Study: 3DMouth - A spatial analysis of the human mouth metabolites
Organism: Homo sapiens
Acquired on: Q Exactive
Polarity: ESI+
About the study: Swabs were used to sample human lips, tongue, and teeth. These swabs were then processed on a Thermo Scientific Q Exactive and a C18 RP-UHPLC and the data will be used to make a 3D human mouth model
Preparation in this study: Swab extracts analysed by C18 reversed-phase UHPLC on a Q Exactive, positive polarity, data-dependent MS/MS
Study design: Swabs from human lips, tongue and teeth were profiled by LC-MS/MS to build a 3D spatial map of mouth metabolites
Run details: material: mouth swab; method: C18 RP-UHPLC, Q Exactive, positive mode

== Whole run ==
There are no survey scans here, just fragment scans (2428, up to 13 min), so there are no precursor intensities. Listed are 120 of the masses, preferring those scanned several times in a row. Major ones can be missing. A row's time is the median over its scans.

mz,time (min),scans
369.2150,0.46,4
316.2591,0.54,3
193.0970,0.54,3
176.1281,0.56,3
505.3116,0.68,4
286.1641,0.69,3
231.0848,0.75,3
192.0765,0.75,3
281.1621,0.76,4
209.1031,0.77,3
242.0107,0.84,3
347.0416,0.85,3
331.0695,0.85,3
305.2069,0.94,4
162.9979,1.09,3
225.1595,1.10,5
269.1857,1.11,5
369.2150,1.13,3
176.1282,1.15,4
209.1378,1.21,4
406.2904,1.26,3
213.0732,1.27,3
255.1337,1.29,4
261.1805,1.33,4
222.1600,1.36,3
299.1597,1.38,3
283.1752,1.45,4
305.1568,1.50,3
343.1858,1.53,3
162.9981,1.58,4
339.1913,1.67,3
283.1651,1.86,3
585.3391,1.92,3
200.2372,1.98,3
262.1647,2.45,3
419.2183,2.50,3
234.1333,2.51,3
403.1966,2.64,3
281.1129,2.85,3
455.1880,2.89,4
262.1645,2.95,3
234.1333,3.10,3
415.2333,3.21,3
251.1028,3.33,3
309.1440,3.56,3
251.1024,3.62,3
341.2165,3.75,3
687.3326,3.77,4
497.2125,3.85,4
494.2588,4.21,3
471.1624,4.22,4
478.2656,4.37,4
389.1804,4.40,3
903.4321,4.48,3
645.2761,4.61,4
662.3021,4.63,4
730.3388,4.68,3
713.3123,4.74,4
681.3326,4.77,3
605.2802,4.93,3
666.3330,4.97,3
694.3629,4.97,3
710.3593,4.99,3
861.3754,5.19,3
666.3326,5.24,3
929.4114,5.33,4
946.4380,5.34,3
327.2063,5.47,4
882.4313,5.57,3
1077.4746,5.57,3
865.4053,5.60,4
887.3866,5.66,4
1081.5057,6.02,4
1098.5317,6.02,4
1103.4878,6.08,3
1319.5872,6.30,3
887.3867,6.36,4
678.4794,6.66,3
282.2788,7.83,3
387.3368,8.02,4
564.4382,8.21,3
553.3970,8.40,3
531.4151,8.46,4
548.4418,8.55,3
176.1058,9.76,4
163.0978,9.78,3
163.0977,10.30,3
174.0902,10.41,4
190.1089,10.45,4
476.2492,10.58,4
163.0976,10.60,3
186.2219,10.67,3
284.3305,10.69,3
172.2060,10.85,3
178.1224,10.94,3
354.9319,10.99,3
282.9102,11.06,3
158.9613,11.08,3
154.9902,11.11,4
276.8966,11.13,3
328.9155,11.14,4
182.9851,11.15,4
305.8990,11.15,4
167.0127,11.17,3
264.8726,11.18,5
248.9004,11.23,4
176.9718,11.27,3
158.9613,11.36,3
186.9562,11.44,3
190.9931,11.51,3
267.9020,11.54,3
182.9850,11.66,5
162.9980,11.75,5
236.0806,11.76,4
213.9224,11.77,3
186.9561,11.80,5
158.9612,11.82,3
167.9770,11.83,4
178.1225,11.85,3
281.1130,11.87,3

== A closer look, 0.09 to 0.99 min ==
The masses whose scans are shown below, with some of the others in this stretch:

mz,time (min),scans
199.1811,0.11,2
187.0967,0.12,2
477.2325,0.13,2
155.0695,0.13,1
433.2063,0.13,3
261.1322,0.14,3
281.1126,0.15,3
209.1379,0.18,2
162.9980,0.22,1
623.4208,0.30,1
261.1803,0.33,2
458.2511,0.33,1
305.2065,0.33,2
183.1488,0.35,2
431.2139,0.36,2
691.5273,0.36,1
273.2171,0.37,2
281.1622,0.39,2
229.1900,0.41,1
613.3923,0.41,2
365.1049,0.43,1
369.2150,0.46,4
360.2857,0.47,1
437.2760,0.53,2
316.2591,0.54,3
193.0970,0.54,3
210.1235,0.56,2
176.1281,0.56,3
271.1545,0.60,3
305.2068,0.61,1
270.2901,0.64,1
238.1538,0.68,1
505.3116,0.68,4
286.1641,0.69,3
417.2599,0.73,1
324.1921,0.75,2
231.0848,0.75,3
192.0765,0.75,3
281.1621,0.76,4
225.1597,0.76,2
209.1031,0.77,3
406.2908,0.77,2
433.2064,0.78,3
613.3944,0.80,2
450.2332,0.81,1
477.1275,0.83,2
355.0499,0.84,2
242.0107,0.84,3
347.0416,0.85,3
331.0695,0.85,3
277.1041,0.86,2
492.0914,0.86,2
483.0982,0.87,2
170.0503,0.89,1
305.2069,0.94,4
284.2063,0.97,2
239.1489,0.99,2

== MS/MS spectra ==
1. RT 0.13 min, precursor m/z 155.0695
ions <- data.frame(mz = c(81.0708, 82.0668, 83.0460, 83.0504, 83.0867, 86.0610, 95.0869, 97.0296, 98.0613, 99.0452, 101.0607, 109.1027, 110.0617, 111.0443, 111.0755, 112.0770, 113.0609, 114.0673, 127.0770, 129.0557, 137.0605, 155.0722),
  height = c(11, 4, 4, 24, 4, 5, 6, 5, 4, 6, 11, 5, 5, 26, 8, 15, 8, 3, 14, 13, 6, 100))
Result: Tentative composition C8H11O3+. May be an in-source fragment. Estimated probability 0.86.
Fragment ions: 81.0708 C6H9+ (loss of C2H2O3); 83.0504 C5H7O+ (loss of C3H4O2); 83.0867 C6H11+ (loss of C2O3); 97.0296 C5H5O2+ (loss of C3H6O); 99.0452 C5H7O2+ (loss of C3H4O); 101.0607 C5H9O2+ (loss of C3H2O); 111.0443 C6H7O2+ (loss of C2H4O); 113.0609 C6H9O2+ (loss of C2H2O); 127.0770 C7H11O2+ (loss of CO); 129.0557 C6H9O3+ (loss of C2H2); 137.0605 C8H9O2+ (loss of H2O)

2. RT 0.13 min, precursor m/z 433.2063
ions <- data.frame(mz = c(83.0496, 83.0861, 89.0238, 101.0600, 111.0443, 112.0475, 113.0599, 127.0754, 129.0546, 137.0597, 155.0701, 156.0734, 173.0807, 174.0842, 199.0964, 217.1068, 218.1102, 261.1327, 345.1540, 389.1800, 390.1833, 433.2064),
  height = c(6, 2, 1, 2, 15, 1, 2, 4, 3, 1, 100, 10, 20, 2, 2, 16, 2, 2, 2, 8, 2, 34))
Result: [M+H]+ of C20H32O10; best candidate, uncertain: 1,4,7,14,17,20-hexaoxacyclohexacosane-8,13,21,26-tetrone, O=C1CCCCC(=O)OCCOCCOC(=O)CCCCC(=O)OCCOCCO1. Estimated probability 0.67. Class: Carboxylic acids and derivatives.
Fragment ions: 83.0496 C5H7O+; 111.0443 C6H7O2+; 173.0807 C8H13O4+; 217.1068 C10H17O5+; 389.1800 C18H29O9+ (loss of C2H4O); 433.2064 C20H33O10+ precursor
Possible structures for C20H32O10 [M+H]+ (probability): 1,4,7,14,17,20-hexaoxacyclohexacosane-8,13,21,26-tetrone, O=C1CCCCC(=O)OCCOCCOC(=O)CCCCC(=O)OCCOCCO1 67%; not listed 33%

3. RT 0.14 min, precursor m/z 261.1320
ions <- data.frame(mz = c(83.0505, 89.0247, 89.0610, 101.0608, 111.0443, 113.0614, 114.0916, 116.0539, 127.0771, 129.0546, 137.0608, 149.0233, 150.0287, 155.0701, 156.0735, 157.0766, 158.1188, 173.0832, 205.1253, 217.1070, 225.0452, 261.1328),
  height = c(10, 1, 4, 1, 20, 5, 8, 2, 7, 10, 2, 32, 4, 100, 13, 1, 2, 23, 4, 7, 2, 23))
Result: Likely magnesium adduct ion: MgC12H19N3O2+. Estimated probability 0.65.

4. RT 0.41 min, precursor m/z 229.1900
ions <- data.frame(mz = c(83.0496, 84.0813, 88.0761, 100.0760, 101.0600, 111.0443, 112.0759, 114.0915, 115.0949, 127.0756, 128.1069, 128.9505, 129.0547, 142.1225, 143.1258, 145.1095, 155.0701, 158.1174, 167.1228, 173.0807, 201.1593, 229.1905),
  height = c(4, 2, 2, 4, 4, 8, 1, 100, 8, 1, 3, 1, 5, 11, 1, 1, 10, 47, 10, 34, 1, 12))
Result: Ion C12H25N2O2+, likely [M+H]+ of C12H24N2O2; structure open. Estimated probability 0.91.
Fragment ions: 83.0496 C5H7O+ (loss of C7H18N2O); 100.0760 C5H10NO+ (loss of C7H15NO); 111.0443 C6H7O2+; 114.0915 C6H12NO+ (loss of C6H13NO); 142.1225 C8H16NO+ (loss of C4H9NO); 158.1174 C8H16NO2+ (loss of C4H9N); 229.1905 C12H25N2O2+ precursor

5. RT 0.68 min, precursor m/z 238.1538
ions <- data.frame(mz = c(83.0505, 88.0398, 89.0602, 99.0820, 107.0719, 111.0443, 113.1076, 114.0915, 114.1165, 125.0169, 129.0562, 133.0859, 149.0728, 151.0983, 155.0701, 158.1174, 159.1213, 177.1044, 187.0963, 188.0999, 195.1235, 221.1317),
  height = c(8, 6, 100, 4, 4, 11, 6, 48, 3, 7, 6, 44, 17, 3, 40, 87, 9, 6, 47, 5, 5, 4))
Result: Small ions: 113.1076 C6H13N2+, 89.0602 C4H9O2+, 88.0398 C3H6NO2+, 83.0505 C5H7O+. Commonly read as 89.0602 (polyethylene glycol unit), though other structures fit. No formula scored well. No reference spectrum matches.

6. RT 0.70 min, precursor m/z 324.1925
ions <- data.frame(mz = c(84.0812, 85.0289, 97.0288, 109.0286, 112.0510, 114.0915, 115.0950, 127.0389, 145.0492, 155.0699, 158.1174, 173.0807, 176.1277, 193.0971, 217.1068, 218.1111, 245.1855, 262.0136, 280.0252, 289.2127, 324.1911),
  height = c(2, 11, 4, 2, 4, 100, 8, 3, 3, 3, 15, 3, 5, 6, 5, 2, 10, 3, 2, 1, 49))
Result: Ion C16H26N3O4+, likely [M+H]+ of C16H25N3O4; structure open. This scan alone may not settle the call. Estimated probability 0.82.
Fragment ions: 85.0289 C4H5O2+; 97.0288 C5H5O2+; 112.0510 C4H6N3O+; 114.0915 C6H12NO+; 158.1174 C8H16NO2+ (loss of C8H10N2O2); 176.1277 C8H18NO3+ (loss of C8H8N2O); 193.0971 C10H13N2O2+ (loss of C6H13NO2); 324.1911 C16H26N3O4+ precursor

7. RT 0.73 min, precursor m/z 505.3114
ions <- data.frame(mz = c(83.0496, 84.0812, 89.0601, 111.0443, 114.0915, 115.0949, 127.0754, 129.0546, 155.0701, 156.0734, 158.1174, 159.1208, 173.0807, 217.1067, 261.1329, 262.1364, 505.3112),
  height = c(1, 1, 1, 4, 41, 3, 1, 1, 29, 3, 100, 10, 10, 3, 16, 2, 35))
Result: Tentative composition C24H45N2O9+. Estimated probability 0.50.
Fragment ions: 114.0915 C6H12NO+; 158.1174 C8H16NO2+; 173.0807 C8H13O4+; 261.1329 C12H21O6+; 505.3112 C24H45N2O9+ precursor

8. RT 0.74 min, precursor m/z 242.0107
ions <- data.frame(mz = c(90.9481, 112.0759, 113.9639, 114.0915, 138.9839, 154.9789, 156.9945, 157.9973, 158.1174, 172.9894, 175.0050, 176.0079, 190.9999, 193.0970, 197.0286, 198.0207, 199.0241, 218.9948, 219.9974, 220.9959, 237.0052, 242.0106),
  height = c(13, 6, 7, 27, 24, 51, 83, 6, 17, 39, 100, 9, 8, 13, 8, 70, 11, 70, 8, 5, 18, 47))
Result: Likely iron adduct ion: FeC8H12NO4+. Estimated probability 0.91.

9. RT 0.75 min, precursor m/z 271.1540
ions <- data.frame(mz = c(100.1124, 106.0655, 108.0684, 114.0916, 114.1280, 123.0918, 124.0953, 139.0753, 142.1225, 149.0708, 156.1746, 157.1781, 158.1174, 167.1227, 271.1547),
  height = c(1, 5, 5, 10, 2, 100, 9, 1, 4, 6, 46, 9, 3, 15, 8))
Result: Ion C15H19N4O+, likely [M+H]+ of C15H18N4O; structure open. Estimated probability 0.70.
Fragment ions: 106.0655 C7H8N+ (loss of C8H11N3O); 114.0916 C6H12NO+ (loss of C9H7N3); 123.0918 C7H11N2+ (loss of C8H8N2O); 149.0708 C8H9N2O+ (loss of C7H10N2); 271.1547 C15H19N4O+ precursor
Possible structures for C15H18N4O [M+H]+ (probability): 1,3-bis(5-amino-2-methylphenyl)urea, Cc1ccc(N)cc1NC(=O)Nc1cc(N)ccc1C 45%; 1,3-bis(3-amino-4-methylphenyl)urea, Cc1ccc(NC(=O)Nc2ccc(C)c(N)c2)cc1N 5%; 1,3-bis(3-amino-2-methylphenyl)urea, Cc1c(N)cccc1NC(=O)Nc1cccc(N)c1C 3%; not listed 47%

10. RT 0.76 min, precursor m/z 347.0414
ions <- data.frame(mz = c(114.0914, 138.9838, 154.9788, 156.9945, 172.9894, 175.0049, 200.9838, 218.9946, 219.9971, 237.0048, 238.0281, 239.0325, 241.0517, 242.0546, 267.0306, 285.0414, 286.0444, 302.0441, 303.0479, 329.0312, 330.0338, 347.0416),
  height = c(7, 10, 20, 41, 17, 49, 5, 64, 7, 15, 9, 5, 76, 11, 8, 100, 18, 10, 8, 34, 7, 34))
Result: Likely metal adduct ion. Estimated probability 0.59.

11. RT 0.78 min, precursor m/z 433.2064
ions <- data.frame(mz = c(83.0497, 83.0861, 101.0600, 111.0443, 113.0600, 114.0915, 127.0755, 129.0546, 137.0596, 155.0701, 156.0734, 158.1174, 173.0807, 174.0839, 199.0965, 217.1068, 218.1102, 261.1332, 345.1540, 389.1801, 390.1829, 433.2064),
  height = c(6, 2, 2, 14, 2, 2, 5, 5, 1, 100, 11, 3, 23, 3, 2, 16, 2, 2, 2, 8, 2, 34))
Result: [M+H]+ of C20H32O10; best candidate, uncertain: 1,4,7,14,17,20-hexaoxacyclohexacosane-8,13,21,26-tetrone, O=C1CCCCC(=O)OCCOCCOC(=O)CCCCC(=O)OCCOCCO1. Estimated probability 0.67. Class: Carboxylic acids and derivatives.
Fragment ions: 83.0497 C5H7O+; 111.0443 C6H7O2+; 127.0755 C7H11O2+; 129.0546 C6H9O3+; 173.0807 C8H13O4+; 217.1068 C10H17O5+; 389.1801 C18H29O9+ (loss of C2H4O); 433.2064 C20H33O10+ precursor
Possible structures for C20H32O10 [M+H]+ (probability): 1,4,7,14,17,20-hexaoxacyclohexacosane-8,13,21,26-tetrone, O=C1CCCCC(=O)OCCOCCOC(=O)CCCCC(=O)OCCOCCO1 67%; not listed 33%

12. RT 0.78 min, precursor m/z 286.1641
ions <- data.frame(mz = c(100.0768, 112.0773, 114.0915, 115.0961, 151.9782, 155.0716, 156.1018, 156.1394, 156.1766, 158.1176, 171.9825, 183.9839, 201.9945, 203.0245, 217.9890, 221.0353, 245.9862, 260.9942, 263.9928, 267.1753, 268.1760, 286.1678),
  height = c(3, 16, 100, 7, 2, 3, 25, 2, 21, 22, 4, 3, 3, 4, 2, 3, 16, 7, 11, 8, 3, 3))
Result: Tentative composition C14H24NO5+. Another ion of the same compound would help confirm this. Estimated probability 0.59.
Fragment ions: 112.0773 C6H10NO+ (loss of C8H14O4); 114.0915 C6H12NO+ (loss of C8H12O4); 156.1018 C8H14NO2+ (loss of C6H10O3); 156.1766 C10H22N+ (loss of C4H2O5); 158.1176 C8H16NO2+ (loss of C6H8O3); 286.1678 C14H24NO5+ precursor

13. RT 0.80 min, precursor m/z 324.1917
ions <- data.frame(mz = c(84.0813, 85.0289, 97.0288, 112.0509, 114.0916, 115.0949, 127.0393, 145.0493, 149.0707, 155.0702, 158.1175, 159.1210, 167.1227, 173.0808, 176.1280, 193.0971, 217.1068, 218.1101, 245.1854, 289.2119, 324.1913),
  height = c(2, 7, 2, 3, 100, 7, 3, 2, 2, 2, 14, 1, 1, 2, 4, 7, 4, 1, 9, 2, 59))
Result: Ion C16H26N3O4+, likely [M+H]+ of C16H25N3O4; structure open. Estimated probability 0.87.
Fragment ions: 85.0289 C4H5O2+; 114.0916 C6H12NO+; 158.1175 C8H16NO2+ (loss of C8H10N2O2); 193.0971 C10H13N2O2+ (loss of C6H13NO2); 324.1913 C16H26N3O4+ precursor

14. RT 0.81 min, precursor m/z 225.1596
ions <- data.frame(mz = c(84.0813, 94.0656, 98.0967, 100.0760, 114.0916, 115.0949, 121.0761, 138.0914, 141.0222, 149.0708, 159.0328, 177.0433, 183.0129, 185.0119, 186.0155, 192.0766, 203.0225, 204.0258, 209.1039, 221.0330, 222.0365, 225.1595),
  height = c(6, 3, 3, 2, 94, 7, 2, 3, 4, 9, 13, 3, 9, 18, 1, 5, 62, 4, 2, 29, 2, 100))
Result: Ion C12H21N2O2+, likely [M+H]+ of C12H20N2O2; structure open.

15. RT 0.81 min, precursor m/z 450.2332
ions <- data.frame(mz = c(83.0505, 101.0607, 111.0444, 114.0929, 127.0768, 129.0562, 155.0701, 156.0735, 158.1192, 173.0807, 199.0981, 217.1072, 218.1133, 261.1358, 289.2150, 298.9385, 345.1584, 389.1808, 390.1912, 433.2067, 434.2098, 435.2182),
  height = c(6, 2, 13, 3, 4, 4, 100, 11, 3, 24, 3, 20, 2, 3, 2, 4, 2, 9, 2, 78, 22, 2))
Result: [M+NH4]+ of C20H32O10, probably 1,4,7,14,17,20-hexaoxacyclohexacosane-8,13,21,26-tetrone, O=C1CCCCC(=O)OCCOCCOC(=O)CCCCC(=O)OCCOCCO1. Estimated probability 0.74. Class: Carboxylic acids and derivatives.
Fragment ions: 83.0505 C5H7O+; 111.0444 C6H7O2+; 127.0768 C7H11O2+; 173.0807 C8H13O4+; 217.1072 C10H17O5+; 389.1808 C18H29O9+ (loss of C2H7NO); 433.2067 C20H33O10+ (loss of NH3)
Possible structures for C20H32O10 [M+NH4]+ (probability): 1,4,7,14,17,20-hexaoxacyclohexacosane-8,13,21,26-tetrone, O=C1CCCCC(=O)OCCOCCOC(=O)CCCCC(=O)OCCOCCO1 74%; not listed 26%

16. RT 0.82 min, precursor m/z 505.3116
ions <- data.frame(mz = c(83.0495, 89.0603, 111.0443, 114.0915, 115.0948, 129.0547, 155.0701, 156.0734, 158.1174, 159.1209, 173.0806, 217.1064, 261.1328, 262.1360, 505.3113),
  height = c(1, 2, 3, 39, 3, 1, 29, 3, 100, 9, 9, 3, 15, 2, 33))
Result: Tentative composition C24H45N2O9+. Estimated probability 0.50.
Fragment ions: 114.0915 C6H12NO+; 158.1174 C8H16NO2+; 173.0806 C8H13O4+; 261.1328 C12H21O6+; 505.3113 C24H45N2O9+ precursor

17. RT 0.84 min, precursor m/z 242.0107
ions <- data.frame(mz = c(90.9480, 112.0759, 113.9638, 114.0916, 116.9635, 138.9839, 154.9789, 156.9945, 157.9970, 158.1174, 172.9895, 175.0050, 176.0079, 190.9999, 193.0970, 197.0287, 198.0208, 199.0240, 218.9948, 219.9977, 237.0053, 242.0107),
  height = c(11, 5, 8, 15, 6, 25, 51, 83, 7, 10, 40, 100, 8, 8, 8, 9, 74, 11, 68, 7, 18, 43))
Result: Likely iron adduct ion: FeC8H12NO4+. Estimated probability 0.91.

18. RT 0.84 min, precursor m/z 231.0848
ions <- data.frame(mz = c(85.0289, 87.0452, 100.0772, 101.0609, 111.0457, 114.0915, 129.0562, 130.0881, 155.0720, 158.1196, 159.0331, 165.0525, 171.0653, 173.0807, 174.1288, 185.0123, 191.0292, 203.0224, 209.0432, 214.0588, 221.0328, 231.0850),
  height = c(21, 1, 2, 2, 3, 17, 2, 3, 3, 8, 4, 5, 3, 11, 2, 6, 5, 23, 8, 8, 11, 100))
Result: Tentative composition C9H12N4NaO2+. This scan alone may not settle the call.

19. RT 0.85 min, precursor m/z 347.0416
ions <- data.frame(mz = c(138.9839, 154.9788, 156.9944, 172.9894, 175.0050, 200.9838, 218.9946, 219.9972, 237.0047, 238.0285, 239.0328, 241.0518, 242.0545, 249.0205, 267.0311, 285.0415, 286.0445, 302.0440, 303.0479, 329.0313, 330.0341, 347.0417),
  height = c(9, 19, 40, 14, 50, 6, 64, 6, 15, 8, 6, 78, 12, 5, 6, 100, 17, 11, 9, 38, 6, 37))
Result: Likely metal adduct ion. Estimated probability 0.59.

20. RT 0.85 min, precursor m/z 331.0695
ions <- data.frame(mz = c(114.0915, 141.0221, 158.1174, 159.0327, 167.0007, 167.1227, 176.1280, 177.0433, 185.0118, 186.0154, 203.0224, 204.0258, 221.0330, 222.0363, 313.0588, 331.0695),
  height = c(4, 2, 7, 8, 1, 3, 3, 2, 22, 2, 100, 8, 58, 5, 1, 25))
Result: Losses from the precursor: C6H10O4 to 185.0118. Candidate ion formulas, none certain: C12H16N2O7P+, score 0.84; C13H16ClN2O6+, score 0.15. Top candidate: [M+H]+ of C12H15N2O7P. If C12H16N2O7P+: fragment formulas: 221.0330 C6H10N2O5P+, 203.0224 C6H8N2O4P+, 185.0118 C6H6N2O3P+. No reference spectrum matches.

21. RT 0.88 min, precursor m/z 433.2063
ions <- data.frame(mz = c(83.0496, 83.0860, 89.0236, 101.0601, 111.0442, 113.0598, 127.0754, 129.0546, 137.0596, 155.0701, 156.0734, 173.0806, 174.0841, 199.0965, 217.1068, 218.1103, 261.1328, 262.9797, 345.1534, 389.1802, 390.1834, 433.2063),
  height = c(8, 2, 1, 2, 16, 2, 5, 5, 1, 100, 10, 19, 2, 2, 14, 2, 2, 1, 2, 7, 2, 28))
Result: [M+H]+ of C20H32O10; best candidate, uncertain: 1,4,7,14,17,20-hexaoxacyclohexacosane-8,13,21,26-tetrone, O=C1CCCCC(=O)OCCOCCOC(=O)CCCCC(=O)OCCOCCO1. Estimated probability 0.67. Class: Carboxylic acids and derivatives.
Fragment ions: 83.0496 C5H7O+; 111.0442 C6H7O2+; 127.0754 C7H11O2+; 129.0546 C6H9O3+; 173.0806 C8H13O4+; 217.1068 C10H17O5+; 389.1802 C18H29O9+ (loss of C2H4O); 433.2063 C20H33O10+ precursor
Possible structures for C20H32O10 [M+H]+ (probability): 1,4,7,14,17,20-hexaoxacyclohexacosane-8,13,21,26-tetrone, O=C1CCCCC(=O)OCCOCCOC(=O)CCCCC(=O)OCCOCCO1 67%; not listed 33%

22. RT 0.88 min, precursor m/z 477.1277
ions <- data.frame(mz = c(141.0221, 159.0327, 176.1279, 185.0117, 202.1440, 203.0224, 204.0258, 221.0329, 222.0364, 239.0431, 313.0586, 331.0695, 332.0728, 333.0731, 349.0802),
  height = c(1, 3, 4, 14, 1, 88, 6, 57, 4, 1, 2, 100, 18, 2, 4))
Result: Likely metal adduct ion. Estimated probability 0.73.

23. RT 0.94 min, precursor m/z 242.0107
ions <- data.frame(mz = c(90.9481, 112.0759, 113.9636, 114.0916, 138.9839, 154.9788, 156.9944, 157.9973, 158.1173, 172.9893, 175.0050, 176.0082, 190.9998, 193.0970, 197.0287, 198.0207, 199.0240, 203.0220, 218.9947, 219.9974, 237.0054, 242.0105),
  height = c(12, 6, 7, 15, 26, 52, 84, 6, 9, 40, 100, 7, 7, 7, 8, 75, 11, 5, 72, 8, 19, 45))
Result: Likely iron adduct ion: FeC8H12NO4+. Estimated probability 0.91.

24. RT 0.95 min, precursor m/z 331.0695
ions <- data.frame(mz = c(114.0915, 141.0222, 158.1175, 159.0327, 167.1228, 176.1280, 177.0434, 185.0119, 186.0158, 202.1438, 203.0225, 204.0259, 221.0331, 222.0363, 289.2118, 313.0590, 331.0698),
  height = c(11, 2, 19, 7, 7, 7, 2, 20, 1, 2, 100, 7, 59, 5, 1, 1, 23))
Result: Losses from the precursor: C6H10O4 to 185.0119. Candidate ion formulas, none certain: C13H16ClN2O6+, score 0.15. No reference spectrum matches.

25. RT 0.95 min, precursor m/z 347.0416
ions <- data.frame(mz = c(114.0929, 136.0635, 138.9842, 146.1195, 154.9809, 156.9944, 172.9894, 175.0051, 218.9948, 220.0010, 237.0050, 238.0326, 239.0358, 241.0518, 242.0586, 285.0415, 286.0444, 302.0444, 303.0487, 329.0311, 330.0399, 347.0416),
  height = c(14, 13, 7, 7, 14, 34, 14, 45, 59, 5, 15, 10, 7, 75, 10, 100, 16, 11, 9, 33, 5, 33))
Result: Likely metal adduct ion. Estimated probability 0.59.

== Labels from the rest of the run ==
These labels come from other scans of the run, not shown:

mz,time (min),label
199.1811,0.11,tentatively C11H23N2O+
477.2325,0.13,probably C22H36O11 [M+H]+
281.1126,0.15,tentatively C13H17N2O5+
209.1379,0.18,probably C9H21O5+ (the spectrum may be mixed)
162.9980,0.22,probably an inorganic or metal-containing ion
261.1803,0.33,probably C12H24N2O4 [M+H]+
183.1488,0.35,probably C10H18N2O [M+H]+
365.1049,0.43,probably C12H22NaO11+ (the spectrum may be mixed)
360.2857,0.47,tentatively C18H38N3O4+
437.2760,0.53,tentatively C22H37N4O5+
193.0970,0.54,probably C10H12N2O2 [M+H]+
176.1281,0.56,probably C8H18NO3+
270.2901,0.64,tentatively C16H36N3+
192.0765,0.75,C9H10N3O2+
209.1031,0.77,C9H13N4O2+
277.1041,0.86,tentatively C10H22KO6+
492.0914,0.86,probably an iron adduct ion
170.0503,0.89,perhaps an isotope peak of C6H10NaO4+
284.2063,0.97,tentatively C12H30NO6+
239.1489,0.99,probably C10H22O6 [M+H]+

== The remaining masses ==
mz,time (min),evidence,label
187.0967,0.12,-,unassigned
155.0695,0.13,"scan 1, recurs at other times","tentatively C8H11O3+ (perhaps background, or a peak's tail)"
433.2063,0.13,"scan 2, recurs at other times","tentatively 1,4,7,14,17,20-hexaoxacyclohexacosane-8,13,21,26-tetrone, C20H32O10 [M+H]+, usually a lab contaminant (perhaps background, or a peak's tail)"
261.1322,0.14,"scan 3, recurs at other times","probably a magnesium adduct ion (perhaps background, or a peak's tail)"
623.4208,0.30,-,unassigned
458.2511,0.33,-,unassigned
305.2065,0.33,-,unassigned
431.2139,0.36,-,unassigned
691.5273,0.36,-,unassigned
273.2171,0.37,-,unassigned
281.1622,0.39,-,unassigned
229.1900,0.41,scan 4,probably C12H24N2O2 [M+H]+
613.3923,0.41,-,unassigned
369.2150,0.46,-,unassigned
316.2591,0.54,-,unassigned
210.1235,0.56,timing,probably [M+NH4]+ of the molecule that gives 193.0970 (C10H12N2O2)
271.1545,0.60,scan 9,probably C15H18N4O [M+H]+
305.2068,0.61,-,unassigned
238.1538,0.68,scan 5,unassigned
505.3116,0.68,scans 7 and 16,tentatively C24H45N2O9+
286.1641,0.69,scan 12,tentatively C14H24NO5+
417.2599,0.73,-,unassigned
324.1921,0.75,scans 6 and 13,probably C16H25N3O4 [M+H]+
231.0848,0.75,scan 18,tentatively C9H12N4NaO2+
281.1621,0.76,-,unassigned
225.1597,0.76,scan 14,probably C12H20N2O2 [M+H]+
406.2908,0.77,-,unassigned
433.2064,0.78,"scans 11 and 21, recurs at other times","tentatively 1,4,7,14,17,20-hexaoxacyclohexacosane-8,13,21,26-tetrone, C20H32O10 [M+H]+, usually a lab contaminant (perhaps background, or a peak's tail)"
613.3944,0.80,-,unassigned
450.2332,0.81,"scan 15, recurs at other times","likely 1,4,7,14,17,20-hexaoxacyclohexacosane-8,13,21,26-tetrone, C20H32O10 [M+NH4]+, usually a lab contaminant (perhaps background, or a peak's tail)"
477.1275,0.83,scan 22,probably a metal adduct ion
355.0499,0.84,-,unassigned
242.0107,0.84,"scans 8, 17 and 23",probably an iron adduct ion
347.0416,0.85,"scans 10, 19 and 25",probably a metal adduct ion
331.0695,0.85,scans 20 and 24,unassigned
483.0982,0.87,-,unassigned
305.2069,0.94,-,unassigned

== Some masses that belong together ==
- At 0.54 min, 2 masses probably come from one molecule, C10H12N2O2: 193.0970 [M+H]+ and 210.1235 [M+NH4]+.